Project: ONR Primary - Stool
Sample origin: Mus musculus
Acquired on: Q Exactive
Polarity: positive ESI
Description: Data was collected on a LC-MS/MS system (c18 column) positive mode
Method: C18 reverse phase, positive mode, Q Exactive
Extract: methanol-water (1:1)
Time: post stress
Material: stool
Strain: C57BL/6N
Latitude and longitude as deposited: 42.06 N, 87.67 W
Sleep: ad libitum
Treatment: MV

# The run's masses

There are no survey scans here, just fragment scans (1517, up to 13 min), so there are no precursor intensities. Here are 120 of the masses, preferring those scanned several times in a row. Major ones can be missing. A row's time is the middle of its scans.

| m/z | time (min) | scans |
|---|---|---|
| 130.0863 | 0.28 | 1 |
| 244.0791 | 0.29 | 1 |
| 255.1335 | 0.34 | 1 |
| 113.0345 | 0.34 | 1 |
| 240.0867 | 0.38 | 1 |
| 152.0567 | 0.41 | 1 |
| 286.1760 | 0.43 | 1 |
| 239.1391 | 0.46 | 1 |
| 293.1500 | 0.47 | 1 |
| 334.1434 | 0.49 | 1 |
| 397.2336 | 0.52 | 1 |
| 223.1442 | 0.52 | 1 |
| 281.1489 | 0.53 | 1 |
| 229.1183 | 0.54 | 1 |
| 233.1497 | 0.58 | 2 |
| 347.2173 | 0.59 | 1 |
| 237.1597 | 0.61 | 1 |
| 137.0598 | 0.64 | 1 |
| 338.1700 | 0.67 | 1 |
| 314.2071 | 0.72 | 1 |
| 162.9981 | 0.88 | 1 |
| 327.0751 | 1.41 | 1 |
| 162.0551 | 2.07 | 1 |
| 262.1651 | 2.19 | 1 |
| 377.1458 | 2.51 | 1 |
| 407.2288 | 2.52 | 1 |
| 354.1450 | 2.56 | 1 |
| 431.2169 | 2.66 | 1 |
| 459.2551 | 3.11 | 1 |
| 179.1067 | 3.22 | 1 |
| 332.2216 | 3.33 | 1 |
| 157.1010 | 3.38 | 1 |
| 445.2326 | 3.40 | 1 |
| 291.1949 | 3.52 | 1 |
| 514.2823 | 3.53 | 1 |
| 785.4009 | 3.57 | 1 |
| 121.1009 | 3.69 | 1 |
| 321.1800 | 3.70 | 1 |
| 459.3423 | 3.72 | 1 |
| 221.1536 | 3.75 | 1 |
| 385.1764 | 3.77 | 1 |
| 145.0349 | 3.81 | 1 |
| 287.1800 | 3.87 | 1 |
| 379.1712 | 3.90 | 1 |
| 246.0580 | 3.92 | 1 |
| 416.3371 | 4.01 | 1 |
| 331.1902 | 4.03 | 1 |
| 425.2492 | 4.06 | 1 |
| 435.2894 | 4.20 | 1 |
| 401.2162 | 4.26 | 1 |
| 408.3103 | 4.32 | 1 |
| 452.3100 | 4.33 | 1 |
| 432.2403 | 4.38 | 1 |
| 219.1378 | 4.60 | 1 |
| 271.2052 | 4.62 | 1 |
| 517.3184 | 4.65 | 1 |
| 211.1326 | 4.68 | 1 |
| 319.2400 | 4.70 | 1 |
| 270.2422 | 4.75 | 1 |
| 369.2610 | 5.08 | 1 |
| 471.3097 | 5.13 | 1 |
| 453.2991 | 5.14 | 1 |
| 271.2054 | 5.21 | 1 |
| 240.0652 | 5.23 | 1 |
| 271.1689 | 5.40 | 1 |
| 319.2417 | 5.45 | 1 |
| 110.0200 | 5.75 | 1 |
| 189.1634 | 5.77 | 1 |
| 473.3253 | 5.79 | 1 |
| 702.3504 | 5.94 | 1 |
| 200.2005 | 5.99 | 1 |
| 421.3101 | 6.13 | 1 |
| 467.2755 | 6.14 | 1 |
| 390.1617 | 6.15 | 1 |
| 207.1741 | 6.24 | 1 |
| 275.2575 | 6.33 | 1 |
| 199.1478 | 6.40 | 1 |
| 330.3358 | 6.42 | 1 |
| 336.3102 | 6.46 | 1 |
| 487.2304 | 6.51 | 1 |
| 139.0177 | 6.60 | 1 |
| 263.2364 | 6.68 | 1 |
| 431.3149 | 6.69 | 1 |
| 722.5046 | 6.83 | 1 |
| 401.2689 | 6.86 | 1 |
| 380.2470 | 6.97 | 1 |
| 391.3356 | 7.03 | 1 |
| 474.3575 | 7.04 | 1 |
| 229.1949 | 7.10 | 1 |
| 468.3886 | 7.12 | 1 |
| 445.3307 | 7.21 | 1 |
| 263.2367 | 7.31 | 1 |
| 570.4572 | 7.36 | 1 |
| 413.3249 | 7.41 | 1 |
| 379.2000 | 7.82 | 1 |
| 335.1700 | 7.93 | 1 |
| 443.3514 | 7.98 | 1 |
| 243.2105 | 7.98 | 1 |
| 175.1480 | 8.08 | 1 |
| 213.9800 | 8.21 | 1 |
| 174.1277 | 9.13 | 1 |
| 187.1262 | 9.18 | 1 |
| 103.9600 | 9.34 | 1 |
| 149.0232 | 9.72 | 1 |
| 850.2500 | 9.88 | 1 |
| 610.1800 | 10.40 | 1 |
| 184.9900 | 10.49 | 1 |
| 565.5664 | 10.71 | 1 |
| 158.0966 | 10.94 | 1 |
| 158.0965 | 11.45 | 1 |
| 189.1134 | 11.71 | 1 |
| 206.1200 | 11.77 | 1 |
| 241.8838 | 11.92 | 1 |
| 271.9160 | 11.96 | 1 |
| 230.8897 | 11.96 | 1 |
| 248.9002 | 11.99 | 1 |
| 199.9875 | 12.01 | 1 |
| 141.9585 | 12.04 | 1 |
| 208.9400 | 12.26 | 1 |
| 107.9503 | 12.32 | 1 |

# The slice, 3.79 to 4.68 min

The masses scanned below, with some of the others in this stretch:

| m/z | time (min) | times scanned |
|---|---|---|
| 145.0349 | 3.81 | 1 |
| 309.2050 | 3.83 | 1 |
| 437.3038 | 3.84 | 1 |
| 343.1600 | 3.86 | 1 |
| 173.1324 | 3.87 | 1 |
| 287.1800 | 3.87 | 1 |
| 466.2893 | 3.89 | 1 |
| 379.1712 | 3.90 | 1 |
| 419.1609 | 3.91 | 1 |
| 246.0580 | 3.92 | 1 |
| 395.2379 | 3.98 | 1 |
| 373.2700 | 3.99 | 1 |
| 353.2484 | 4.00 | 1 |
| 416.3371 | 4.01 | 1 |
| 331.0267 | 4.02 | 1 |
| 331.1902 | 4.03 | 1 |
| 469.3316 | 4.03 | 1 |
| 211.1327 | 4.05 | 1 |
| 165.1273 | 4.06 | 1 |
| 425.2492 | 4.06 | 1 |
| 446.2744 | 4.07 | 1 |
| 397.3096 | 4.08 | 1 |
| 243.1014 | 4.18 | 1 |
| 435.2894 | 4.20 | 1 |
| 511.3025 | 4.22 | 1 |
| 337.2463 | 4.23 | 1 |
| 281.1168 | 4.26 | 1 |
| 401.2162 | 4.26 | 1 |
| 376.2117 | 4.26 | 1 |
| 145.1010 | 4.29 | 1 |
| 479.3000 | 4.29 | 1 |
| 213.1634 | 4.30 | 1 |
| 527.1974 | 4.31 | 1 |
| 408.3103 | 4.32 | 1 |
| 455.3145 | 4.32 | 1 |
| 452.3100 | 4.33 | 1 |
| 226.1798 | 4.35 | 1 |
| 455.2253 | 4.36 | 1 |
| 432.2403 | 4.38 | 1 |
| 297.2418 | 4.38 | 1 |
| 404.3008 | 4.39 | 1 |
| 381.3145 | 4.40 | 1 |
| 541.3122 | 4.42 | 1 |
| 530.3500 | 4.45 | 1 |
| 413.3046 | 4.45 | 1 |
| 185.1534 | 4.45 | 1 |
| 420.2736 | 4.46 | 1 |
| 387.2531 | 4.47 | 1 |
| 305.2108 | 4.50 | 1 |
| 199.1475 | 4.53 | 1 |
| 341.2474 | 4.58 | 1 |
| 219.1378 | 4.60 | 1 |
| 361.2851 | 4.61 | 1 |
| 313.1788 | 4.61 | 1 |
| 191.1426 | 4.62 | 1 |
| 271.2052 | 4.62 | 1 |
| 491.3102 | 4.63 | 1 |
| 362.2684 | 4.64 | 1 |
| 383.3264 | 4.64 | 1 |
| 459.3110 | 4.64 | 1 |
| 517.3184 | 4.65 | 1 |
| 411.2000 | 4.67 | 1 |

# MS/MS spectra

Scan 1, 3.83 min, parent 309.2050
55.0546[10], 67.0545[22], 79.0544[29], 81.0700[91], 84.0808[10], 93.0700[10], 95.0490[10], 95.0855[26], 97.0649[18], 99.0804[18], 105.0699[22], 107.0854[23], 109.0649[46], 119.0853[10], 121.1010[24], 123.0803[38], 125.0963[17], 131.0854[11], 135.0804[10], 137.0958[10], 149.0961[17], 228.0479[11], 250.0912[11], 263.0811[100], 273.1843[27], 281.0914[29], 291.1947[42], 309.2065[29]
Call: Ion formula C18H29O4+; adduct and structure open.
Peaks: 55.0546 = C4H7+ | 67.0545 = C5H7+ | 79.0544 = C6H7+ | 81.0700 = C6H9+ | 93.0700 = C7H9+ | 95.0490 = C6H7O+ | 95.0855 = C7H11+ | 97.0649 = C6H9O+ | 99.0804 = C6H11O+ | 105.0699 = C8H9+ | 107.0854 = C8H11+ | 109.0649 = C7H9O+ | 119.0853 = C9H11+ (loss of C9H18O4) | 121.1010 = C9H13+ (loss of C9H16O4) | 123.0803 = C8H11O+ (loss of C10H18O3) | 125.0963 = C8H13O+ (loss of C10H16O3) | 131.0854 = C10H11+ (loss of C8H18O4) | 135.0804 = C9H11O+ (loss of C9H18O3) | 137.0958 = C9H13O+ (loss of C9H16O3) | 149.0961 = C10H13O+ (loss of C8H16O3) | 273.1843 = C18H25O2+ (loss of 2 H2O) | 291.1947 = C18H27O3+ (loss of H2O) | 309.2065 = precursor

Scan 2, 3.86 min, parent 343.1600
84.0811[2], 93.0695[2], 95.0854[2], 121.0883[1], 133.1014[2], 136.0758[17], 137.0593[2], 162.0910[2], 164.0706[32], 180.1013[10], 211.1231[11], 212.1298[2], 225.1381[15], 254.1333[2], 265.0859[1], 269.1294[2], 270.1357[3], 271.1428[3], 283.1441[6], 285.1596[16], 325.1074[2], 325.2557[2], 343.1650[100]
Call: Fragments with one fitting formula: 136.0758 C8H10NO+, 133.1014 C10H13+, 93.0695 C7H9+, 84.0811 C5H10N+.

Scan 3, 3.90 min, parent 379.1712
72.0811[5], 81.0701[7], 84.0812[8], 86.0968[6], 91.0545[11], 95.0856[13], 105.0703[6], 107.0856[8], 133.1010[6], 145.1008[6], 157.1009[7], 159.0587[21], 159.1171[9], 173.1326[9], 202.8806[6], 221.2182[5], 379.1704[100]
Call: Fragments with one fitting formula: 173.1326 C13H17+, 159.1171 C12H15+, 157.1009 C12H13+, 145.1008 C11H13+, 133.1010 C10H13+, 107.0856 C8H11+, 105.0703 C8H9+, 95.0856 C7H11+, 91.0545 C7H7+, 86.0968 C5H12N+, 84.0812 C5H10N+, 81.0701 C6H9+, 72.0811 C4H10N+. Ranked ion formulas (unconfirmed): C16H31N2O4S2+ 0.10.

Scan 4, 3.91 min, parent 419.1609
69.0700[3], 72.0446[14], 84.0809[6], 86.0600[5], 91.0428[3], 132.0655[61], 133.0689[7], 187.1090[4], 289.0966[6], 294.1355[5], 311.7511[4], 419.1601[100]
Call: C19H28N2NaO5S+; most likely C19H28N2O5S as [M+Na]+. No structure assigned. A better scan would help confirm this.
Candidates for C19H28N2O5S [M+Na]+, with the chance of each: CC(C)(CO)C(O)C(=O)NCCC(=O)NCCSC(=O)Cc1ccccc1 (in silico) 0.17 | other 0.83
Peaks: 69.0700 = C5H9+ | 72.0446 = C3H6NO+ | 84.0809 = C5H10N+ | 86.0600 = C4H8NO+ | 132.0655 = C5H10NO3+ | 187.1090 = C11H16NaO+ | 289.0966 = C13H18N2NaO2S+ (loss of C6H10O3) | 294.1355 = C12H24NO5S+ (loss of C7H4NNa) | 419.1601 = precursor

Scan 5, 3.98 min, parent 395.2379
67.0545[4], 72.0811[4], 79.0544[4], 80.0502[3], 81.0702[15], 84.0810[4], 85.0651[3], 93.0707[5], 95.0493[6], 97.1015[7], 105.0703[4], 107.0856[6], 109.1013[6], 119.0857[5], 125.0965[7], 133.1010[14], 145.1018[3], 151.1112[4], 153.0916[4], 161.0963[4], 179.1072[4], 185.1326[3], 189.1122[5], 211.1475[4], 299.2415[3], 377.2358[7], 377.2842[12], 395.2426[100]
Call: Fragments with one fitting formula: 153.0916 C9H13O2+, 145.1018 C11H13+, 133.1010 C10H13+, 125.0965 C8H13O+, 119.0857 C9H11+, 109.1013 C8H13+, 107.0856 C8H11+, 105.0703 C8H9+, 97.1015 C7H13+, 95.0493 C6H7O+, 85.0651 C5H9O+, 84.0810 C5H10N+, 81.0702 C6H9+, 80.0502 C5H6N+, 79.0544 C6H7+, 72.0811 C4H10N+, 67.0545 C5H7+.

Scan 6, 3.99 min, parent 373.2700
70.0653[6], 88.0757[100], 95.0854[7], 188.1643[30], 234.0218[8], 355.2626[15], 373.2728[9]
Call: Ion formula probably C19H37N2O5+. A better scan would help confirm this.
Peaks: 70.0653 = C4H8N+ | 88.0757 = C4H10NO+ | 95.0854 = C7H11+ | 188.1643 = C10H22NO2+ (loss of C9H15NO3) | 373.2728 = precursor

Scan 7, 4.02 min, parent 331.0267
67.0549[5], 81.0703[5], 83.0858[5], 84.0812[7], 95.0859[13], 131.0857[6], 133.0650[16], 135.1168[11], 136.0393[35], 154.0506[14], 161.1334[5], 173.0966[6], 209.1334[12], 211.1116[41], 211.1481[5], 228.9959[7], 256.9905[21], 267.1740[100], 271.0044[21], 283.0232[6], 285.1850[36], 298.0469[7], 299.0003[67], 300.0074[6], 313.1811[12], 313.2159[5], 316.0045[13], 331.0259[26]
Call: Mass differences fit CH4O to 299.0003. Fragments with one fitting formula: 95.0859 C7H11+, 84.0812 C5H10N+, 83.0858 C6H11+, 81.0703 C6H9+, 67.0549 C5H7+.

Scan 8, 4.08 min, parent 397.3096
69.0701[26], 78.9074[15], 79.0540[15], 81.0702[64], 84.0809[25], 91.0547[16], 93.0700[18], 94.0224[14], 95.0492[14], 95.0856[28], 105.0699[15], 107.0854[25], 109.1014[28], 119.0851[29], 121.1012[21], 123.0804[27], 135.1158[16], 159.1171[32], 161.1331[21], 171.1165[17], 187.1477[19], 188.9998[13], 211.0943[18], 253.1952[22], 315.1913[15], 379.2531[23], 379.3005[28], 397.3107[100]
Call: Mass differences fit H2O to 379.3005. Fragments with one fitting formula: 171.1165 C13H15+, 161.1331 C12H17+, 159.1171 C12H15+, 123.0804 C8H11O+, 121.1012 C9H13+, 119.0851 C9H11+, 109.1014 C8H13+, 107.0854 C8H11+, 105.0699 C8H9+, 95.0856 C7H11+, 95.0492 C6H7O+, 93.0700 C7H9+, 91.0547 C7H7+, 84.0809 C5H10N+, 81.0702 C6H9+, 79.0540 C6H7+, 69.0701 C5H9+.

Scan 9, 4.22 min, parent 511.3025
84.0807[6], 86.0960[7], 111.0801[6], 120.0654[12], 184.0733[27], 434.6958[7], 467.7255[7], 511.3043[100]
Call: Fragments with one fitting formula: 120.0654 C4H10NO3+, 86.0960 C5H12N+, 84.0807 C5H10N+.

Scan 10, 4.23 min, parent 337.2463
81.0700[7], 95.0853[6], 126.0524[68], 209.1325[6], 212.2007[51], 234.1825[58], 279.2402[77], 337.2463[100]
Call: Likely 2-[3-(decanoylamino)propyl-dimethylazaniumyl]acetate, CCCCCCCCCC(=O)NCCC[N+](C)(C)CC(=O)[O-] (C17H34N2O3, [M+Na]+).
Candidates for C17H34N2O3 [M+Na]+, with the chance of each: 2-[3-(decanoylamino)propyl-dimethylazaniumyl]acetate, CCCCCCCCCC(=O)NCCC[N+](C)(C)CC(=O)[O-] 0.71 | other 0.29
Peaks: 81.0700 = C6H9+ | 95.0853 = C7H11+ | 126.0524 = C4H9NNaO2+ | 212.2007 = C13H26NO+ (*CCCNC(=O)CCCCCCCCC) | 234.1825 = C13H25NNaO+ (loss of C4H9NO2) | 279.2402 = C15H32N2NaO+ (*[N+](C)(C)CCCNC(=O)CCCCCCCCC) | 337.2463 = precursor

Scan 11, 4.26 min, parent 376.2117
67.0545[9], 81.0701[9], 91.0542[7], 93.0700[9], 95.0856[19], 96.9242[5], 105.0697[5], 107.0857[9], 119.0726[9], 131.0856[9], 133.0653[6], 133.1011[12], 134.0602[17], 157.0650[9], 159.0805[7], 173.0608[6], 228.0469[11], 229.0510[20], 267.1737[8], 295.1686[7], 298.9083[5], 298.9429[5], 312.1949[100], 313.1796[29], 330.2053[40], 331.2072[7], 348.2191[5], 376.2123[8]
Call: Ion formula probably C21H30NO5+.
Peaks: 67.0545 = C5H7+ | 81.0701 = C6H9+ | 91.0542 = C7H7+ | 93.0700 = C7H9+ | 95.0856 = C7H11+ | 105.0697 = C8H9+ | 107.0857 = C8H11+ | 131.0856 = C10H11+ | 133.0653 = C9H9O+ | 133.1011 = C10H13+ | 134.0602 = C8H8NO+ | 157.0650 = C11H9O+ | 159.0805 = C11H11O+ | 267.1737 = C19H23O+ (loss of C2H7NO4) | 295.1686 = C20H23O2+ | 312.1949 = C20H26NO2+ (loss of CH2O2 + H2O) | 313.1796 = C20H25O3+ (loss of CH5NO2) | 330.2053 = C20H28NO3+ (loss of CH2O2) | 376.2123 = precursor

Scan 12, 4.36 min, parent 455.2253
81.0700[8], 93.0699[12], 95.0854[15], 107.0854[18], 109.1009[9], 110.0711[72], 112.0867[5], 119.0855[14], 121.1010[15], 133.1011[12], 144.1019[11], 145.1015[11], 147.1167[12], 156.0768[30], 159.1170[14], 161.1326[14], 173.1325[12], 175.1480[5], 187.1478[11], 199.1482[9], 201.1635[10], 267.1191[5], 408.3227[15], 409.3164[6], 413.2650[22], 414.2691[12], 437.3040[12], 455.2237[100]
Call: Ion formula probably C21H36NaO9+. The call may need more than this one scan.
Peaks: 81.0700 = C6H9+ | 93.0699 = C7H9+ | 95.0854 = C7H11+ | 107.0854 = C8H11+ | 109.1009 = C8H13+ | 119.0855 = C9H11+ | 121.1010 = C9H13+ | 133.1011 = C10H13+ | 145.1015 = C11H13+ | 147.1167 = C11H15+ | 159.1170 = C12H15+ | 161.1326 = C12H17+ | 173.1325 = C13H17+ | 175.1480 = C13H19+ | 187.1478 = C14H19+ | 199.1482 = C15H19+ | 201.1635 = C15H21+ | 267.1191 = C12H20NaO5+ (loss of C9H16O4) | 455.2237 = precursor

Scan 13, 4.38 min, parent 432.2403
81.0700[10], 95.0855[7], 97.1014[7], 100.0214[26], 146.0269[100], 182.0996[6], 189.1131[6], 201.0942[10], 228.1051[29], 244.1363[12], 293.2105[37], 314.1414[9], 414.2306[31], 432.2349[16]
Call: Ion formula probably C21H38NO6S+. A better scan would help confirm this.
Peaks: 81.0700 = C6H9+ | 95.0855 = C7H11+ | 97.1014 = C7H13+ | 100.0214 = C4H6NS+ | 146.0269 = C5H8NO2S+ | 182.0996 = C10H16NS+ | 201.0942 = C10H17O2S+ | 228.1051 = C11H18NO2S+ | 244.1363 = C12H22NO2S+ (loss of C9H16O4) | 293.2105 = C18H29O3+ (loss of C3H9NO3S) | 314.1414 = C15H24NO4S+ (loss of C6H14O2) | 414.2306 = C21H36NO5S+ (loss of H2O)

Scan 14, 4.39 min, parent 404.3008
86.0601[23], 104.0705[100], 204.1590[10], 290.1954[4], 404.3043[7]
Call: Ion formula probably C21H42NO6+. This ion alone may not settle the call.
Peaks: 204.1590 = C10H22NO3+ | 290.1954 = C14H28NO5+ (loss of C7H14O) | 404.3043 = precursor

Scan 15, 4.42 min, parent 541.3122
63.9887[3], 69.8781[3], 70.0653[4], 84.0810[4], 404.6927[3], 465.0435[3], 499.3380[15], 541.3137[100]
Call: Fragments with one fitting formula: 84.0810 C5H10N+, 70.0653 C4H8N+.

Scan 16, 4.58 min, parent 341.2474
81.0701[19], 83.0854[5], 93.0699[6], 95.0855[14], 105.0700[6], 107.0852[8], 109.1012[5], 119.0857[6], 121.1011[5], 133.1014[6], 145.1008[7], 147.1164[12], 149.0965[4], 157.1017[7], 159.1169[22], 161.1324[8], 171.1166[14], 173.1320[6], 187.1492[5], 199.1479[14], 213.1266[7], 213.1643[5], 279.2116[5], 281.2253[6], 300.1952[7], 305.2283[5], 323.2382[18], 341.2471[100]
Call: Ion formula C23H33O2+; adduct and structure open. Likely class: Steroids and steroid derivatives.
Peaks: 81.0701 = C6H9+ | 83.0854 = C6H11+ | 93.0699 = C7H9+ | 95.0855 = C7H11+ | 105.0700 = C8H9+ | 107.0852 = C8H11+ | 109.1012 = C8H13+ | 119.0857 = C9H11+ | 121.1011 = C9H13+ | 133.1014 = C10H13+ | 145.1008 = C11H13+ (loss of C12H20O2) | 147.1164 = C11H15+ (loss of C12H18O2) | 149.0965 = C10H13O+ (loss of C13H20O) | 157.1017 = C12H13+ (loss of C11H20O2) | 159.1169 = C12H15+ (loss of C11H18O2) | 161.1324 = C12H17+ (loss of C11H16O2) | 171.1166 = C13H15+ (loss of C10H18O2) | 173.1320 = C13H17+ (loss of C10H16O2) | 199.1479 = C15H19+ (loss of C8H14O2) | 213.1266 = C15H17O+ (loss of C8H16O) | 213.1643 = C16H21+ (loss of C7H12O2) | 279.2116 = C21H27+ (loss of C2H6O2) | 281.2253 = C21H29+ (loss of C2H4O2) | 323.2382 = C23H31O+ (loss of H2O) | 341.2471 = precursor

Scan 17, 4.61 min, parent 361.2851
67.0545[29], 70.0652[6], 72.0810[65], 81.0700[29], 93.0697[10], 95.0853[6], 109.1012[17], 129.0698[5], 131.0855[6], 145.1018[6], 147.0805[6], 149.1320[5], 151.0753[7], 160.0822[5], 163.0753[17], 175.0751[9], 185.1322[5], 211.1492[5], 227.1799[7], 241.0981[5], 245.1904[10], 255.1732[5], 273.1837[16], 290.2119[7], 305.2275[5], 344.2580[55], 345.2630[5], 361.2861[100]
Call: Ion formula C22H37N2O2+; adduct and structure open.
Peaks: 67.0545 = C5H7+ | 70.0652 = C4H8N+ | 72.0810 = C4H10N+ | 81.0700 = C6H9+ | 93.0697 = C7H9+ | 95.0853 = C7H11+ | 109.1012 = C8H13+ | 129.0698 = C10H9+ | 131.0855 = C10H11+ | 145.1018 = C11H13+ | 147.0805 = C10H11O+ | 149.1320 = C11H17+ | 151.0753 = C9H11O2+ | 163.0753 = C10H11O2+ (loss of C12H26N2) | 175.0751 = C11H11O2+ (loss of C11H26N2) | 185.1322 = C14H17+ (loss of C8H20N2O2) | 227.1799 = C17H23+ (loss of C5H14N2O2) | 245.1904 = C17H25O+ (loss of C5H12N2O) | 273.1837 = C18H25O2+ (loss of C4H12N2) | 290.2119 = C18H28NO2+ (loss of C4H9N) | 344.2580 = C22H34NO2+ (loss of NH3) | 361.2861 = precursor

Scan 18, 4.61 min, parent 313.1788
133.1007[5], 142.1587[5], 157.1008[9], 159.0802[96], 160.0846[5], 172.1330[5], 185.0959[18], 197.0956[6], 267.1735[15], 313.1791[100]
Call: Ion formula C20H25O3+; adduct and structure open. Likely class: Prenol lipids.
Peaks: 133.1007 = C10H13+ (loss of C10H12O3) | 157.1008 = C12H13+ (loss of C8H12O3) | 159.0802 = C11H11O+ (loss of C9H14O2) | 185.0959 = C13H13O+ (loss of C7H12O2) | 197.0956 = C14H13O+ (loss of C6H12O2) | 267.1735 = C19H23O+ (loss of CH2O2) | 313.1791 = precursor

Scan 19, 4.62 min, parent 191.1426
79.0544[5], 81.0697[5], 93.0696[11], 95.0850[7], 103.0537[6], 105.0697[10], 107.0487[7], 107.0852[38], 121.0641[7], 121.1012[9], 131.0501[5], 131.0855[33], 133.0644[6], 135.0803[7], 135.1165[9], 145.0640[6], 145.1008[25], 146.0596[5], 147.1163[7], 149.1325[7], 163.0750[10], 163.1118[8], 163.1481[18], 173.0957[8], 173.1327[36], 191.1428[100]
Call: Ion formula C13H19O+; adduct and structure open.
Peaks: 79.0544 = C6H7+ (loss of C7H12O) | 81.0697 = C6H9+ (loss of C7H10O) | 93.0696 = C7H9+ (loss of C6H10O) | 95.0850 = C7H11+ (loss of C6H8O) | 103.0537 = C8H7+ (loss of C5H12O) | 105.0697 = C8H9+ (loss of C5H10O) | 107.0487 = C7H7O+ (loss of C6H12) | 107.0852 = C8H11+ (loss of C5H8O) | 121.0641 = C8H9O+ (loss of C5H10) | 121.1012 = C9H13+ (loss of C4H6O) | 131.0855 = C10H11+ (loss of C3H8O) | 133.0644 = C9H9O+ (loss of C4H10) | 135.0803 = C9H11O+ (loss of C4H8) | 135.1165 = C10H15+ (loss of C3H4O) | 145.1008 = C11H13+ (loss of C2H6O) | 147.1163 = C11H15+ (loss of C2H4O) | 149.1325 = C11H17+ (loss of C2H2O) | 163.1118 = C11H15O+ (loss of C2H4) | 163.1481 = C12H19+ (loss of CO) | 173.1327 = C13H17+ (loss of H2O) | 191.1428 = precursor

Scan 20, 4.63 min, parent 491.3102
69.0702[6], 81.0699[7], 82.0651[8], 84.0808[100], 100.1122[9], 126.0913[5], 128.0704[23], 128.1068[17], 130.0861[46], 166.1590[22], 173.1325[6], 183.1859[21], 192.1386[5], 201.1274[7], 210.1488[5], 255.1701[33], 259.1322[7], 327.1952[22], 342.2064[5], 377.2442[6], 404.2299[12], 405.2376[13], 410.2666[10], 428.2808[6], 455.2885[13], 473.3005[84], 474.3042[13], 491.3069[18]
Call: Ion formula probably C27H43N2O6+.
Peaks: 69.0702 = C5H9+ | 81.0699 = C6H9+ | 82.0651 = C5H8N+ | 84.0808 = C5H10N+ | 100.1122 = C6H14N+ | 126.0913 = C7H12NO+ | 128.0704 = C6H10NO2+ | 128.1068 = C7H14NO+ | 130.0861 = C6H12NO2+ | 166.1590 = C11H20N+ | 173.1325 = C13H17+ | 183.1859 = C11H23N2+ | 192.1386 = C12H18NO+ | 201.1274 = C14H17O+ | 210.1488 = C12H20NO2+ | 255.1701 = C13H23N2O3+ | 259.1322 = C16H19O3+ | 327.1952 = C21H27O3+ (loss of C6H16N2O3) | 342.2064 = C21H28NO3+ (loss of C6H15NO3) | 377.2442 = C21H33N2O4+ (loss of C6H10O2) | 404.2299 = C22H32N2O5+• | 405.2376 = C22H33N2O5+ (loss of C5H10O) | 410.2666 = C23H38O6+• | 428.2808 = C26H38NO4+ (loss of CH5NO2) | 455.2885 = C27H39N2O4+ (loss of 2 H2O) | 473.3005 = C27H41N2O5+ (loss of H2O) | 491.3069 = precursor

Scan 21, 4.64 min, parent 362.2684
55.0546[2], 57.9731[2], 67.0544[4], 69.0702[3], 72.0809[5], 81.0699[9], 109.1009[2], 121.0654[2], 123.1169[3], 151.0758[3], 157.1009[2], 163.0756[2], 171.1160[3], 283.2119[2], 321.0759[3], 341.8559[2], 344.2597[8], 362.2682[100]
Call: Ion formula C22H36NO3+; adduct and structure open.
Peaks: 55.0546 = C4H7+ | 67.0544 = C5H7+ | 69.0702 = C5H9+ | 72.0809 = C4H10N+ | 81.0699 = C6H9+ | 109.1009 = C8H13+ | 121.0654 = C8H9O+ | 123.1169 = C9H15+ | 151.0758 = C9H11O2+ | 157.1009 = C12H13+ | 163.0756 = C10H11O2+ (loss of C12H25NO) | 171.1160 = C13H15+ (loss of C9H21NO3) | 344.2597 = C22H34NO2+ (loss of H2O) | 362.2682 = precursor

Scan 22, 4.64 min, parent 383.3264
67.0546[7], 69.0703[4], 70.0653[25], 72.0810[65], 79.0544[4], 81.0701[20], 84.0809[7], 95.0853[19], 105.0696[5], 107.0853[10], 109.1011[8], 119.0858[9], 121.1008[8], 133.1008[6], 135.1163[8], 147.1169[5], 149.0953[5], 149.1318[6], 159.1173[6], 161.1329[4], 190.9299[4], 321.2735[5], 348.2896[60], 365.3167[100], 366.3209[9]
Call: C22H43N2O3+; most likely C22H42N2O3 as [M+H]+. No structure assigned.
Peaks: 67.0546 = C5H7+ | 69.0703 = C5H9+ | 70.0653 = C4H8N+ | 72.0810 = C4H10N+ | 79.0544 = C6H7+ | 81.0701 = C6H9+ | 84.0809 = C5H10N+ | 95.0853 = C7H11+ | 105.0696 = C8H9+ | 107.0853 = C8H11+ | 109.1011 = C8H13+ | 119.0858 = C9H11+ | 121.1008 = C9H13+ | 133.1008 = C10H13+ | 135.1163 = C10H15+ | 147.1169 = C11H15+ | 149.0953 = C10H13O+ | 149.1318 = C11H17+ | 159.1173 = C12H15+ | 161.1329 = C12H17+ | 348.2896 = C22H38NO2+ (loss of H2O + NH3) | 365.3167 = C22H41N2O2+ (loss of H2O)

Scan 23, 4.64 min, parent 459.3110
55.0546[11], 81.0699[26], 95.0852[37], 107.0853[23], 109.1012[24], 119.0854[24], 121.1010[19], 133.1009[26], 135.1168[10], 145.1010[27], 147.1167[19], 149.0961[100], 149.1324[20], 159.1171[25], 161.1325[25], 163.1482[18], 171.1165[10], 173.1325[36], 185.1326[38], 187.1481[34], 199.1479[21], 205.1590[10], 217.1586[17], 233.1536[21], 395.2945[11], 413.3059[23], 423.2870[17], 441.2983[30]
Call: Ion formula C28H43O5+; adduct and structure open.
Peaks: 55.0546 = C4H7+ | 81.0699 = C6H9+ | 95.0852 = C7H11+ | 107.0853 = C8H11+ | 109.1012 = C8H13+ | 119.0854 = C9H11+ | 121.1010 = C9H13+ | 133.1009 = C10H13+ | 135.1168 = C10H15+ | 145.1010 = C11H13+ | 147.1167 = C11H15+ | 149.0961 = C10H13O+ | 149.1324 = C11H17+ | 159.1171 = C12H15+ | 161.1325 = C12H17+ | 163.1482 = C12H19+ | 171.1165 = C13H15+ | 173.1325 = C13H17+ | 185.1326 = C14H17+ | 187.1481 = C14H19+ | 199.1479 = C15H19+ | 205.1590 = C14H21O+ | 217.1586 = C15H21O+ | 233.1536 = C15H21O2+ | 395.2945 = C27H39O2+ (loss of CH2O2 + H2O) | 413.3059 = C27H41O3+ (loss of CH2O2) | 441.2983 = C28H41O4+ (loss of H2O)

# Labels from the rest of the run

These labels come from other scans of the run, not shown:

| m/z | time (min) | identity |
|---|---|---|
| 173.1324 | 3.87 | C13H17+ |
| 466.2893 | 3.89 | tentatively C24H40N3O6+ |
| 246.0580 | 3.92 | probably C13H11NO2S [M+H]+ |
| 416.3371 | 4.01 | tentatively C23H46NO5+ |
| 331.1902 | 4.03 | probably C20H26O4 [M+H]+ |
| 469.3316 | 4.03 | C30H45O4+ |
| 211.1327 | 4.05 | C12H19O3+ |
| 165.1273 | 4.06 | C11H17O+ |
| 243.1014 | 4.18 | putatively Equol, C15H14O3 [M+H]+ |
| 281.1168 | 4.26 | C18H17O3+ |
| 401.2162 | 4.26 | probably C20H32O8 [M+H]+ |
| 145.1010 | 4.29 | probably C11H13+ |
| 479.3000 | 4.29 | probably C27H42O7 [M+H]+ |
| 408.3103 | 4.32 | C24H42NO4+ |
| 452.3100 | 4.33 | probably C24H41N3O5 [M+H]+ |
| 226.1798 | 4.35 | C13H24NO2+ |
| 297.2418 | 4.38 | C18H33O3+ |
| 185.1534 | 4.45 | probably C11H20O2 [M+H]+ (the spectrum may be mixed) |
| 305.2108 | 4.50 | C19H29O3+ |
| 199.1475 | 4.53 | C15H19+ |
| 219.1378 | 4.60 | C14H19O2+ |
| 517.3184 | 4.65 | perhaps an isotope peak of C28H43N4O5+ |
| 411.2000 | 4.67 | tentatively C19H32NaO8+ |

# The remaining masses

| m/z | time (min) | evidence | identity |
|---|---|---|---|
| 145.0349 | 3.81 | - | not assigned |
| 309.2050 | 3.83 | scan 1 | C18H29O4+ |
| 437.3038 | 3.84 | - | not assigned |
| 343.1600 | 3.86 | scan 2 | not assigned |
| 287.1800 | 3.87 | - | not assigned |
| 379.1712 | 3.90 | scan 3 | not assigned |
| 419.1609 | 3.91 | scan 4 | probably C19H28N2O5S [M+Na]+ |
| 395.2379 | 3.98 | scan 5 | not assigned |
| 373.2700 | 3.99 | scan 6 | tentatively C19H37N2O5+ |
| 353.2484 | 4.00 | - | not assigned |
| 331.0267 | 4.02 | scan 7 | not assigned |
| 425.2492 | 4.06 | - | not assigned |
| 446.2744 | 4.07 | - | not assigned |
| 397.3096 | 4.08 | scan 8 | not assigned |
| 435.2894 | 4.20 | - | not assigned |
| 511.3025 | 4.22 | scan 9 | not assigned |
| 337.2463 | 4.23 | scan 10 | likely 2-[3-(decanoylamino)propyl-dimethylazaniumyl]acetate, C17H34N2O3 [M+Na]+, usually a lab contaminant |
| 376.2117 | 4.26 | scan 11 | tentatively C21H30NO5+ |
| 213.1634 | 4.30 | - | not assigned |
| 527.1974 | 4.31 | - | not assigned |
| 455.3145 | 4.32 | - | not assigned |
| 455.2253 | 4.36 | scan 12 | tentatively C21H36NaO9+ |
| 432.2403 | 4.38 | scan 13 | tentatively C21H38NO6S+ |
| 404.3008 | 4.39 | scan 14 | tentatively C21H42NO6+ |
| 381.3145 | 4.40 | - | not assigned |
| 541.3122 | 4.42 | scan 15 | not assigned |
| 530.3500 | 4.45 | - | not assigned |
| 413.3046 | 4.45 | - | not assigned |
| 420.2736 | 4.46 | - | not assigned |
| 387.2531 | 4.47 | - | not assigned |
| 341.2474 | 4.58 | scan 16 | C23H33O2+ |
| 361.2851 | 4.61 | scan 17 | C22H37N2O2+ |
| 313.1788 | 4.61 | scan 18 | C20H25O3+ |
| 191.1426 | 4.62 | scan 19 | C13H19O+ |
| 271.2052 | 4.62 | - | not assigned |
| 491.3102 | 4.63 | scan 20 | tentatively C27H43N2O6+ |
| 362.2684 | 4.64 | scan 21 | C22H36NO3+ |
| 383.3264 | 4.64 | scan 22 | probably C22H42N2O3 [M+H]+ |
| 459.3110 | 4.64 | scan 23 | C28H43O5+ |